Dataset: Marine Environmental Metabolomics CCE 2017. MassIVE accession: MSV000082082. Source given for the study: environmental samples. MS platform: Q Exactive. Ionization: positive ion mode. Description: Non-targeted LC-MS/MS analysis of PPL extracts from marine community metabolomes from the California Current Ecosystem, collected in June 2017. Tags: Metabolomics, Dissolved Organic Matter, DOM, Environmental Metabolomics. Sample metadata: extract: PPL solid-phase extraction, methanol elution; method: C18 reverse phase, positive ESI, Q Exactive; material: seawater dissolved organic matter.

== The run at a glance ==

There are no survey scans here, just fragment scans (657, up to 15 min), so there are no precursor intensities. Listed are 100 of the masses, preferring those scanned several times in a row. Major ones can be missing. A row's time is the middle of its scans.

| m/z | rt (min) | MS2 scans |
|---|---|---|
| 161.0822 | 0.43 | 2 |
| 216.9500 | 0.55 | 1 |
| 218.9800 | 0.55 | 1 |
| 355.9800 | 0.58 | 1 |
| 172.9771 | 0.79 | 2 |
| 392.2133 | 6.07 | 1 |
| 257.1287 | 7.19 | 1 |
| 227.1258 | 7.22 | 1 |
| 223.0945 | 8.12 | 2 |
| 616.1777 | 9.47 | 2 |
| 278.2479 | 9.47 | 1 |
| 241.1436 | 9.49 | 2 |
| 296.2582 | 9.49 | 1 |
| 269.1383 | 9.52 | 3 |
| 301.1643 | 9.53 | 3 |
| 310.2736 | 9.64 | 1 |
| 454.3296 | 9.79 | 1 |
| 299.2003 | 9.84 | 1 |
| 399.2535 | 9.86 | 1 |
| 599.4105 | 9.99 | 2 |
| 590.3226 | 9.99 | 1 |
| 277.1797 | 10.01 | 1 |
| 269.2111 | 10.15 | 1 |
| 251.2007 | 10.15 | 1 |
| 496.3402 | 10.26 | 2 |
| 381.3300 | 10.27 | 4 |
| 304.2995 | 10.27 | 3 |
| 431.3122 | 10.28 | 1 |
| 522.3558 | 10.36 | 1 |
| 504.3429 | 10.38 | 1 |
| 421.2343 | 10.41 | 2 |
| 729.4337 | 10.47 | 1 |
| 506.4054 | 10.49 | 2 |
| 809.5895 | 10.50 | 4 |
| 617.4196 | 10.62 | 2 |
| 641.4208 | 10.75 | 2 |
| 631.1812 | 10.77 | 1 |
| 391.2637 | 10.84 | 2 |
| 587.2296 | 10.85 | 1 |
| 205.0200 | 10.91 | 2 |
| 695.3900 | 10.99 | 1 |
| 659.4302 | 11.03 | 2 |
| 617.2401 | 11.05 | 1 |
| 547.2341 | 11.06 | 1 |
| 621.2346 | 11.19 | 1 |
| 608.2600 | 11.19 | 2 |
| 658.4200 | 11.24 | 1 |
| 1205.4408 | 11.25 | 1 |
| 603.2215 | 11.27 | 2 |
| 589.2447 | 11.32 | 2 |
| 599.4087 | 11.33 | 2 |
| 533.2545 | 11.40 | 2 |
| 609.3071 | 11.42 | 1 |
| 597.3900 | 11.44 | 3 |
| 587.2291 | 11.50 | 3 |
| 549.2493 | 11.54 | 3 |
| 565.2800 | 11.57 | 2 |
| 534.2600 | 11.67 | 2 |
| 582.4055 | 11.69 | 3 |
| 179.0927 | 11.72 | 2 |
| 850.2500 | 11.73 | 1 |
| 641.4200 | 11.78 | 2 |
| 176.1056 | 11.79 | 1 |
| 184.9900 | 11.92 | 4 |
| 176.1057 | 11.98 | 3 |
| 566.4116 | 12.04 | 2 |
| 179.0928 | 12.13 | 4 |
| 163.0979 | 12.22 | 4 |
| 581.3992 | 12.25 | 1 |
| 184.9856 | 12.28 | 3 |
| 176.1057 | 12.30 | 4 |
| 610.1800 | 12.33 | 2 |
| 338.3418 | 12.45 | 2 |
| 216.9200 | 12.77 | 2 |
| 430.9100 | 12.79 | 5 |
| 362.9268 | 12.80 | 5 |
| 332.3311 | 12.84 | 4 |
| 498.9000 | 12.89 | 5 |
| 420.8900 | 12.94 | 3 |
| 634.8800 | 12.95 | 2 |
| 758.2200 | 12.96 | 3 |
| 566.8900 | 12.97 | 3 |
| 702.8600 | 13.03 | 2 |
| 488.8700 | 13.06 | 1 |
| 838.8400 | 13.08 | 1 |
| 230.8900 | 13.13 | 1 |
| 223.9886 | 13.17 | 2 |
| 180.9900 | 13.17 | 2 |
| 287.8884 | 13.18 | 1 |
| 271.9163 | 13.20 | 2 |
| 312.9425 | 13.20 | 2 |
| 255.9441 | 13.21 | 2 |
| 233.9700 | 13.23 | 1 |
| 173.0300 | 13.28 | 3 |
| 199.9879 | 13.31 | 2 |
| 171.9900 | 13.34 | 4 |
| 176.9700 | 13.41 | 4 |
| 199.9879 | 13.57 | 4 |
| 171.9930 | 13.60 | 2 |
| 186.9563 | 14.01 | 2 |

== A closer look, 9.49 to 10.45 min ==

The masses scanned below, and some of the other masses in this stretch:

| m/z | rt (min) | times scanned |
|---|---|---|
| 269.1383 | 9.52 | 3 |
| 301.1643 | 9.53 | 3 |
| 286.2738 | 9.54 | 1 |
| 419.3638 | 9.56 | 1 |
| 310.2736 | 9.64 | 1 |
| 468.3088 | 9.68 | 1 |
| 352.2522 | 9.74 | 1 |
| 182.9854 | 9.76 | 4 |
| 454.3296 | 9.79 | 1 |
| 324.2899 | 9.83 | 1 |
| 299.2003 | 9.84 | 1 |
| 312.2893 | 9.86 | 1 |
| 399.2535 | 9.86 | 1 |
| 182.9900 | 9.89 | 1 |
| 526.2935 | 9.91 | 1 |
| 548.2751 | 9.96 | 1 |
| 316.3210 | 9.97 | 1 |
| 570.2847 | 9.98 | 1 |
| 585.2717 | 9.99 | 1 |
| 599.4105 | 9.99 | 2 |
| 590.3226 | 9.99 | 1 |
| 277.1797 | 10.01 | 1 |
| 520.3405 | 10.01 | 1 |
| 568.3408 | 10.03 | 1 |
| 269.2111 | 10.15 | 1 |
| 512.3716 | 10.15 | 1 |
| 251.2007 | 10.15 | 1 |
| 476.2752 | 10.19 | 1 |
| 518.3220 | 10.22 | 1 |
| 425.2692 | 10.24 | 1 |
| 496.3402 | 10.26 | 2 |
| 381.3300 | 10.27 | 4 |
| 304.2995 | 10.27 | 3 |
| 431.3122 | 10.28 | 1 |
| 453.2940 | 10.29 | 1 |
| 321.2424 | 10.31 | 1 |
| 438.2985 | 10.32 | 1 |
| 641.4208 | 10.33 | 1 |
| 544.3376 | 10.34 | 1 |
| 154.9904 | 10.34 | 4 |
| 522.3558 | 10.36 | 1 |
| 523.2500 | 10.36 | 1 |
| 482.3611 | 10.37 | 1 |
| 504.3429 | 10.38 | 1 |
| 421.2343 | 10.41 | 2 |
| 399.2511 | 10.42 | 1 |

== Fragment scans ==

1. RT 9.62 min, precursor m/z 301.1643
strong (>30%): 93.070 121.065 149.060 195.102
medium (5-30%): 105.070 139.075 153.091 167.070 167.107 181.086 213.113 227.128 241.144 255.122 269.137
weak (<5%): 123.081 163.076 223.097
Ion C15H25O6+, likely [M+H]+ of C15H24O6; structure open.
Annotated peaks:
255.122 C13H19O5+ (C2H6O lost)
241.144 C13H21O4+ (C2H4O2 lost)
227.128 C12H19O4+ (C3H6O2 lost)
223.097 C12H15O4+
213.113 C11H17O4+ (C4H8O2 lost)
195.102 C11H15O3+ (C4H10O3 lost)
181.086 C10H13O3+ (C5H12O3 lost)
167.107 C10H15O2+ (C5H10O4 lost)
167.070 C9H11O3+ (C6H14O3 lost)
163.076 C10H11O2+
153.091 C9H13O2+ (C6H12O4 lost)
149.060 C9H9O2+
139.075 C8H11O2+ (C7H14O4 lost)
123.081 C8H11O+ (C7H14O5 lost)
121.065 C8H9O+ (C7H16O5 lost)
105.070 C8H9+ (C7H16O6 lost)
93.070 C7H9+

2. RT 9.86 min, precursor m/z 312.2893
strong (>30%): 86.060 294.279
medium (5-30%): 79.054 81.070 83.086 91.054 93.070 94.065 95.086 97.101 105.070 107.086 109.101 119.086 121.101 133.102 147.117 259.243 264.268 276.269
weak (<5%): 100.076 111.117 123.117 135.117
Tentatively the lipid SPB 19:2;O2 (C19H37NO2, [M+H]+).
Annotated peaks:
294.279 C19H36NO+ (H2O lost)
276.269 C19H34N+ (2 H2O lost)
264.268 C18H34N+ (CH4O2 lost)
259.243 C19H31+ (2 H2O + NH3 lost)
147.117 C11H15+
135.117 C10H15+
133.102 C10H13+
123.117 C9H15+ (C10H23NO2 lost)
121.101 C9H13+
119.086 C9H11+
111.117 C8H15+
109.101 C8H13+
107.086 C8H11+
105.070 C8H9+
100.076 C5H10NO+
97.101 C7H13+
95.086 C7H11+
94.065 C6H8N+
93.070 C7H9+
91.054 C7H7+
86.060 C4H8NO+
83.086 C6H11+
81.070 C6H9+
79.054 C6H7+

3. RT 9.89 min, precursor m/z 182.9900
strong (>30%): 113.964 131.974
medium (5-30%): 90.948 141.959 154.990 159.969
Reads as inorganic or metal-containing ion.

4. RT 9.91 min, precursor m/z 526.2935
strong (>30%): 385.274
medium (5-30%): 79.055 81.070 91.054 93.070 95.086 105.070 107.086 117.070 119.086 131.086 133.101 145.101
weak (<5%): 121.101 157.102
Lipid: LPE 22:6 (C27H44NO7P, [M+H]+).
Annotated peaks:
385.274 C25H37O3+ (C2H8NO4P lost)
157.102 C12H13+
145.101 C11H13+
133.101 C10H13+
131.086 C10H11+
121.101 C9H13+
119.086 C9H11+
117.070 C9H9+
107.086 C8H11+
105.070 C8H9+
95.086 C7H11+
93.070 C7H9+
91.054 C7H7+
81.070 C6H9+
79.055 C6H7+

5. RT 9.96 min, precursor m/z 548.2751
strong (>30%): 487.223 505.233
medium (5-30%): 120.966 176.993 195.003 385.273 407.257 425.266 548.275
Comes out with scan 4, and the two masses fit one molecule, C27H44NO7P, as [M+H]+ there and [M+Na]+ here. Probably LPE 22:6, C27H44NO7P, as [M+Na]+.
Annotated peaks:
548.275 C27H44NNaO7P+ (precursor)
505.233 C25H39NaO7P+ (C2H5N lost)
487.223 C25H37NaO6P+ (C2H7NO lost)
385.273 C25H37O3+ (C2H7NNaO4P lost)
195.003 C3H9NaO6P+
176.993 C3H7NaO5P+

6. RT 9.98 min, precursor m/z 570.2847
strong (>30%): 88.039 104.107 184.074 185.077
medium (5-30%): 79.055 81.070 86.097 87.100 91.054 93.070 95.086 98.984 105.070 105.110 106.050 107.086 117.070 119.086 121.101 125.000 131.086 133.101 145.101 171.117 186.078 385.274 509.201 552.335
Tentatively the lipid LPS 22:6 (C28H44NO9P, [M+H]+). This scan alone may not settle the call.
Annotated peaks:
385.274 C25H37O3+ (C3H8NO6P lost)
184.074 C5H15NO4P+
171.117 C13H15+
145.101 C11H13+
133.101 C10H13+
131.086 C10H11+
125.000 C2H6O4P+
121.101 C9H13+
119.086 C9H11+
117.070 C9H9+
107.086 C8H11+
106.050 C3H8NO3+
105.070 C8H9+
104.107 C5H14NO+
98.984 H4O4P+
95.086 C7H11+
93.070 C7H9+
91.054 C7H7+
88.039 C3H6NO2+
86.097 C5H12N+
81.070 C6H9+
79.055 C6H7+

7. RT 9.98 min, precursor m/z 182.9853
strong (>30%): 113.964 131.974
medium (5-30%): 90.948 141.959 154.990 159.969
Reads as inorganic or metal-containing ion.

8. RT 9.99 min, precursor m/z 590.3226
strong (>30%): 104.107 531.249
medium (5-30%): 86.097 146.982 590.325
Tentatively the lipid LPC 22:6 (C30H50NO7P, [M+Na]+).
Annotated peaks:
590.325 C30H50NNaO7P+ (precursor)
531.249 C27H41NaO7P+ (C3H9N lost)
146.982 C2H5NaO4P+
104.107 C5H14NO+
86.097 C5H12N+

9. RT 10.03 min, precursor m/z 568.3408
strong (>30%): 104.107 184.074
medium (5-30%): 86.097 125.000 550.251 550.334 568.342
Appears at about the same time as scan 8, and together they fit one molecule, C30H50NO7P, as [M+Na]+ there and [M+H]+ here. Lipid: LPC 22:6 (C30H50NO7P, [M+H]+).
Annotated peaks:
568.342 C30H51NO7P+ (precursor)
184.074 C5H15NO4P+
125.000 C2H6O4P+
104.107 C5H14NO+
86.097 C5H12N+

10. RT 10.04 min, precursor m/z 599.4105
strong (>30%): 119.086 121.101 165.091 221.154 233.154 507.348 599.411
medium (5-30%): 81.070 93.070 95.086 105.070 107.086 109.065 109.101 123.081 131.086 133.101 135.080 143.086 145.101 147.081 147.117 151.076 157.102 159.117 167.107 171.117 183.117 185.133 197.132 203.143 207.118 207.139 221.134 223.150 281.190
Composition C40H55O4+; not identified further. Class: Prenol lipids.
Annotated peaks:
599.411 C40H55O4+ (precursor)
507.348 C33H47O4+ (C7H8 lost)
281.190 C20H25O+
233.154 C15H21O2+
221.154 C14H21O2+
207.139 C13H19O2+
207.118 C16H15+
203.143 C14H19O+
197.132 C15H17+
185.133 C14H17+
183.117 C14H15+
171.117 C13H15+
167.107 C10H15O2+
165.091 C10H13O2+
159.117 C12H15+
157.102 C12H13+
151.076 C9H11O2+
147.117 C11H15+
147.081 C10H11O+
145.101 C11H13+
143.086 C11H11+
135.080 C9H11O+
133.101 C10H13+
131.086 C10H11+
123.081 C8H11O+
121.101 C9H13+
119.086 C9H11+
109.101 C8H13+
109.065 C7H9O+
107.086 C8H11+
105.070 C8H9+
95.086 C7H11+
93.070 C7H9+
81.070 C6H9+

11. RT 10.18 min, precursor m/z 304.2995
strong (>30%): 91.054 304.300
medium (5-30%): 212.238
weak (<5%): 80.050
Benzododecinium, CCCCCCCCCCCC[N+](C)(C)Cc1ccccc1 or a close isomer (C21H38N, [M]+). Class: Benzene and substituted derivatives.
Annotated peaks:
304.300 C21H38N+ (precursor)
212.238 C14H30N+ (C7H8 lost)
91.054 C7H7+
80.050 C5H6N+

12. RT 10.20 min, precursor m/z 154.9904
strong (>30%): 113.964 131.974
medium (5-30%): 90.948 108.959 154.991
Reads as inorganic or metal-containing ion.

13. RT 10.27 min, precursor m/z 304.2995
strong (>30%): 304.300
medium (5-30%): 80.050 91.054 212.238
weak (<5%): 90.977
Benzododecinium, CCCCCCCCCCCC[N+](C)(C)Cc1ccccc1 or a close isomer (C21H38N, [M]+). Class: Benzene and substituted derivatives.
Annotated peaks:
304.300 C21H38N+ (precursor)
212.238 C14H30N+ (C7H8 lost)
91.054 C7H7+
80.050 C5H6N+

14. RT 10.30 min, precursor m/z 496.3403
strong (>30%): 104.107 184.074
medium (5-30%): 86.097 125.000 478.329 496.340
Level 3: LPC 16:0 | C24H50NO7P | [M+H]+.
Annotated peaks:
496.340 C24H51NO7P+ (precursor)
478.329 C24H49NO6P+ (H2O lost)
184.074 C5H15NO4P+
125.000 C2H6O4P+
104.107 C5H14NO+
86.097 C5H12N+

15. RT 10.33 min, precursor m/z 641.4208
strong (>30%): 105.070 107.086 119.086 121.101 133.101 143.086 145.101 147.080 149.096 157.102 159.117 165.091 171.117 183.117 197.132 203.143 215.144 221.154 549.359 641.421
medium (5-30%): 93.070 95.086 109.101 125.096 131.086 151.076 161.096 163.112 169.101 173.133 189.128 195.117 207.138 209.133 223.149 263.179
Composition C42H57O5+; not identified further. Class: Prenol lipids.
Annotated peaks:
641.421 C42H57O5+ (precursor)
549.359 C35H49O5+ (C7H8 lost)
263.179 C20H23+
223.149 C17H19+
221.154 C14H21O2+
215.144 C15H19O+
209.133 C16H17+
207.138 C13H19O2+
203.143 C14H19O+
197.132 C15H17+
195.117 C15H15+
189.128 C13H17O+
183.117 C14H15+
173.133 C13H17+
171.117 C13H15+
169.101 C13H13+
165.091 C10H13O2+
163.112 C11H15O+
161.096 C11H13O+
159.117 C12H15+
157.102 C12H13+
151.076 C9H11O2+
149.096 C10H13O+
147.080 C10H11O+
145.101 C11H13+
143.086 C11H11+
133.101 C10H13+
131.086 C10H11+
125.096 C8H13O+
121.101 C9H13+
119.086 C9H11+
109.101 C8H13+
107.086 C8H11+
105.070 C8H9+
95.086 C7H11+
93.070 C7H9+
Candidates for C42H58O6 [M+H-H2O]+, with the chance of each:
0.23 Fucoxanthin, CC(=O)OC1CC(C)(C)C(=C=CC(C)=CC=CC(C)=CC=CC=C(C)C=CC=C(C)C(=O)CC23OC2(C)CC(O)CC3(C)C)C(C)(O)C1
0.77 other

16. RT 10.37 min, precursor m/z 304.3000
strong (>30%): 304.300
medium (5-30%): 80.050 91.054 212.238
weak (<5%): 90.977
Tentatively Cetylpyridinium, CCCCCCCCCCCCCCCC[n+]1ccccc1 or a related isomer (C21H38N, [M]+).
Annotated peaks:
304.300 C21H38N+ (precursor)
212.238 C14H30N+ (C7H8 lost)
91.054 C7H7+
80.050 C5H6N+

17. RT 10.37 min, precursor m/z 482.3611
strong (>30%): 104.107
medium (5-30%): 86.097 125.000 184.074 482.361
Probably LPC O-16:0, C24H52NO6P, as [M+H]+.
Annotated peaks:
482.361 C24H53NO6P+ (precursor)
184.074 C5H15NO4P+
125.000 C2H6O4P+
104.107 C5H14NO+
86.097 C5H12N+

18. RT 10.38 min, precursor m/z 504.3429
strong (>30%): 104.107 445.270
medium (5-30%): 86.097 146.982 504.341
Elutes with scan 17, and together they fit one molecule, C24H52NO6P, as [M+H]+ there and [M+Na]+ here. Tentatively the lipid LPC O-16:0 (C24H52NO6P, [M+Na]+).
Annotated peaks:
504.341 C24H52NNaO6P+ (precursor)
445.270 C21H43NaO6P+ (C3H9N lost)
146.982 C2H5NaO4P+
104.107 C5H14NO+
86.097 C5H12N+

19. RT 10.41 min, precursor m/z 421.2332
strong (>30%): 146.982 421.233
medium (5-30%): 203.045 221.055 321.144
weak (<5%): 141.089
Ion C18H39NaO7P+, likely [M+Na]+ of C18H39O7P; structure open. Class: Organic phosphoric acids and derivatives.
Annotated peaks:
421.233 C18H39NaO7P+ (precursor)
321.144 C12H27NaO6P+ (C6H12O lost)
221.055 C6H15NaO5P+
203.045 C6H13NaO4P+
146.982 C2H5NaO4P+
141.089 C6H14NaO2+
Candidates for C18H39O7P [M+Na]+, with the chance of each:
0.17 Tri(butoxyethyl)phosphate, CCCCOCCOP(=O)(OCCOCCCC)OCCOCCCC
0.83 other

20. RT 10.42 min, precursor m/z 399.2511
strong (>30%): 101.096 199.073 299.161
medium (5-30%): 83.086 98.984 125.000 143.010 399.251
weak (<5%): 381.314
Comes out with scan 19, and the two masses fit one molecule, C18H39O7P, as [M+Na]+ there and [M+H]+ here. [M+H]+ of Tri(butoxyethyl)phosphate (C18H39O7P); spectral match. CCCCOCCOP(=O)(OCCOCCCC)OCCOCCCC.
Annotated peaks:
399.251 C18H40O7P+ (precursor)
299.161 C12H28O6P+ (piece *OP(=O)(OCCOCCCC)OCCOCCCC)
199.073 C6H16O5P+
143.010 C2H8O5P+
125.000 C2H6O4P+
101.096 C6H13O+ (piece *CCOCCCC)
98.984 H4O4P+
83.086 C6H11+

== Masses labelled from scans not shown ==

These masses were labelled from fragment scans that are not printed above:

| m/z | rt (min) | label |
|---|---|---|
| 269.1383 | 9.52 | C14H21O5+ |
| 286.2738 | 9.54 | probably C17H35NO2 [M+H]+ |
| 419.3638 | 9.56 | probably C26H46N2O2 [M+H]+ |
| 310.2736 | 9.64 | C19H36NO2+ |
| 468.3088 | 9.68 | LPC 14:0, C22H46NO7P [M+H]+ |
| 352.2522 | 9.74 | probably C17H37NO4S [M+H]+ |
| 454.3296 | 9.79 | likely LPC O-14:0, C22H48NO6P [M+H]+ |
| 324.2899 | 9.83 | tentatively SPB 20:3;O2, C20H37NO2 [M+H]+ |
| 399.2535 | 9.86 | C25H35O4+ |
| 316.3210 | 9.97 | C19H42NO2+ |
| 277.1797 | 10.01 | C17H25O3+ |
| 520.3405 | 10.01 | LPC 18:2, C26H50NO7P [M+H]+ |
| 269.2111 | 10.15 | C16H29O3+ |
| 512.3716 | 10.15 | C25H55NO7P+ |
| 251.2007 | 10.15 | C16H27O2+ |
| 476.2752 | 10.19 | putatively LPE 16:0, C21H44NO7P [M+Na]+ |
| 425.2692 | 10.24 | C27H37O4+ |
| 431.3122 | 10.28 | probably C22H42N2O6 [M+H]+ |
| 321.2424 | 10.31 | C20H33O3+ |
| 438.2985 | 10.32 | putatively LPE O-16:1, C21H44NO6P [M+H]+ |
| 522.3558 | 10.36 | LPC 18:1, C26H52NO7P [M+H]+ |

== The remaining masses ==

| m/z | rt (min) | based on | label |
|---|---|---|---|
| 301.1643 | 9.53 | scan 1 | probably C15H24O6 [M+H]+ |
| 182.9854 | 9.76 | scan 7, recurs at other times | probably an inorganic or metal-containing ion (perhaps background, or a peak's tail) |
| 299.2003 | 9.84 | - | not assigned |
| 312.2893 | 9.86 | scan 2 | tentatively SPB 19:2;O2, C19H37NO2 [M+H]+ |
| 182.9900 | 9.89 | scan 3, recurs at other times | probably an inorganic or metal-containing ion (perhaps background, or a peak's tail) |
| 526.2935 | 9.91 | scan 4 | LPE 22:6, C27H44NO7P [M+H]+ |
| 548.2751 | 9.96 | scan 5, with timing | probably [M+Na]+ of the molecule that gives 526.2935 (LPE 22:6) |
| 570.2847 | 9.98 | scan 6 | tentatively LPS 22:6, C28H44NO9P [M+H]+ |
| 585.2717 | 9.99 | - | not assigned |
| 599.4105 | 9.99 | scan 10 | C40H55O4+ |
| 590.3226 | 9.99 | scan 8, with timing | probably [M+Na]+ of the molecule that gives 568.3408 (LPC 22:6) |
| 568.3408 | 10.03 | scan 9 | LPC 22:6, C30H50NO7P [M+H]+ |
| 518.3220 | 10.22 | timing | probably [M+Na]+ of the molecule that gives 496.3402 (LPC 16:0) |
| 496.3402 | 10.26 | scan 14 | LPC 16:0, C24H50NO7P [M+H]+ |
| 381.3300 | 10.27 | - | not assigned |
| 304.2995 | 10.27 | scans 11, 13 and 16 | Benzododecinium or an isomer, C21H38N [M]+, usually a lab contaminant |
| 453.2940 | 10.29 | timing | probably [M+Na]+ of the molecule that gives 431.3122 (C22H42N2O6) |
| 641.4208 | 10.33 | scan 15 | C42H57O5+ |
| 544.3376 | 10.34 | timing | probably [M+Na]+ of the molecule that gives 522.3558 (LPC 18:1) |
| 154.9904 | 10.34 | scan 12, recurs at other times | probably an inorganic or metal-containing ion (perhaps background, or a peak's tail) |
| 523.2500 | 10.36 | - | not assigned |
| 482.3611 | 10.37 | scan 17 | likely LPC O-16:0, C24H52NO6P [M+H]+ |
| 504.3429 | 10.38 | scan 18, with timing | probably [M+Na]+ of the molecule that gives 482.3611 (likely LPC O-16:0) |
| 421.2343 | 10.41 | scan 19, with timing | probably [M+Na]+ of the molecule that gives 399.2511 (putatively Tri(butoxyethyl)phosphate), usually a lab contaminant |
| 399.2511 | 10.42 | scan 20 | putatively Tri(butoxyethyl)phosphate, C18H39O7P [M+H]+, usually a lab contaminant |

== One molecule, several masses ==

- At 9.91 min, 2 masses probably come from one molecule, LPE 22:6 (C27H44NO7P): 526.2935 [M+H]+ and 548.2751 [M+Na]+.
- At 10.03 min, 2 masses probably come from one molecule, LPC 22:6 (C30H50NO7P): 568.3408 [M+H]+ and 590.3226 [M+Na]+.
- At 10.26 min, 2 masses probably come from one molecule, LPC 16:0 (C24H50NO7P): 496.3402 [M+H]+ and 518.3220 [M+Na]+.
- At 10.28 min, 2 masses probably come from one molecule, C22H42N2O6: 431.3122 [M+H]+ and 453.2940 [M+Na]+.
- At 10.36 min, 2 masses probably come from one molecule, LPC 18:1 (C26H52NO7P): 522.3558 [M+H]+ and 544.3376 [M+Na]+.
- At 10.37 min, 2 masses probably come from one molecule, likely LPC O-16:0 (C24H52NO6P): 482.3611 [M+H]+ and 504.3429 [M+Na]+.
- At 10.42 min, 2 masses probably come from one molecule, putatively Tri(butoxyethyl)phosphate (C18H39O7P), usually a lab contaminant: 399.2511 [M+H]+ and 421.2343 [M+Na]+.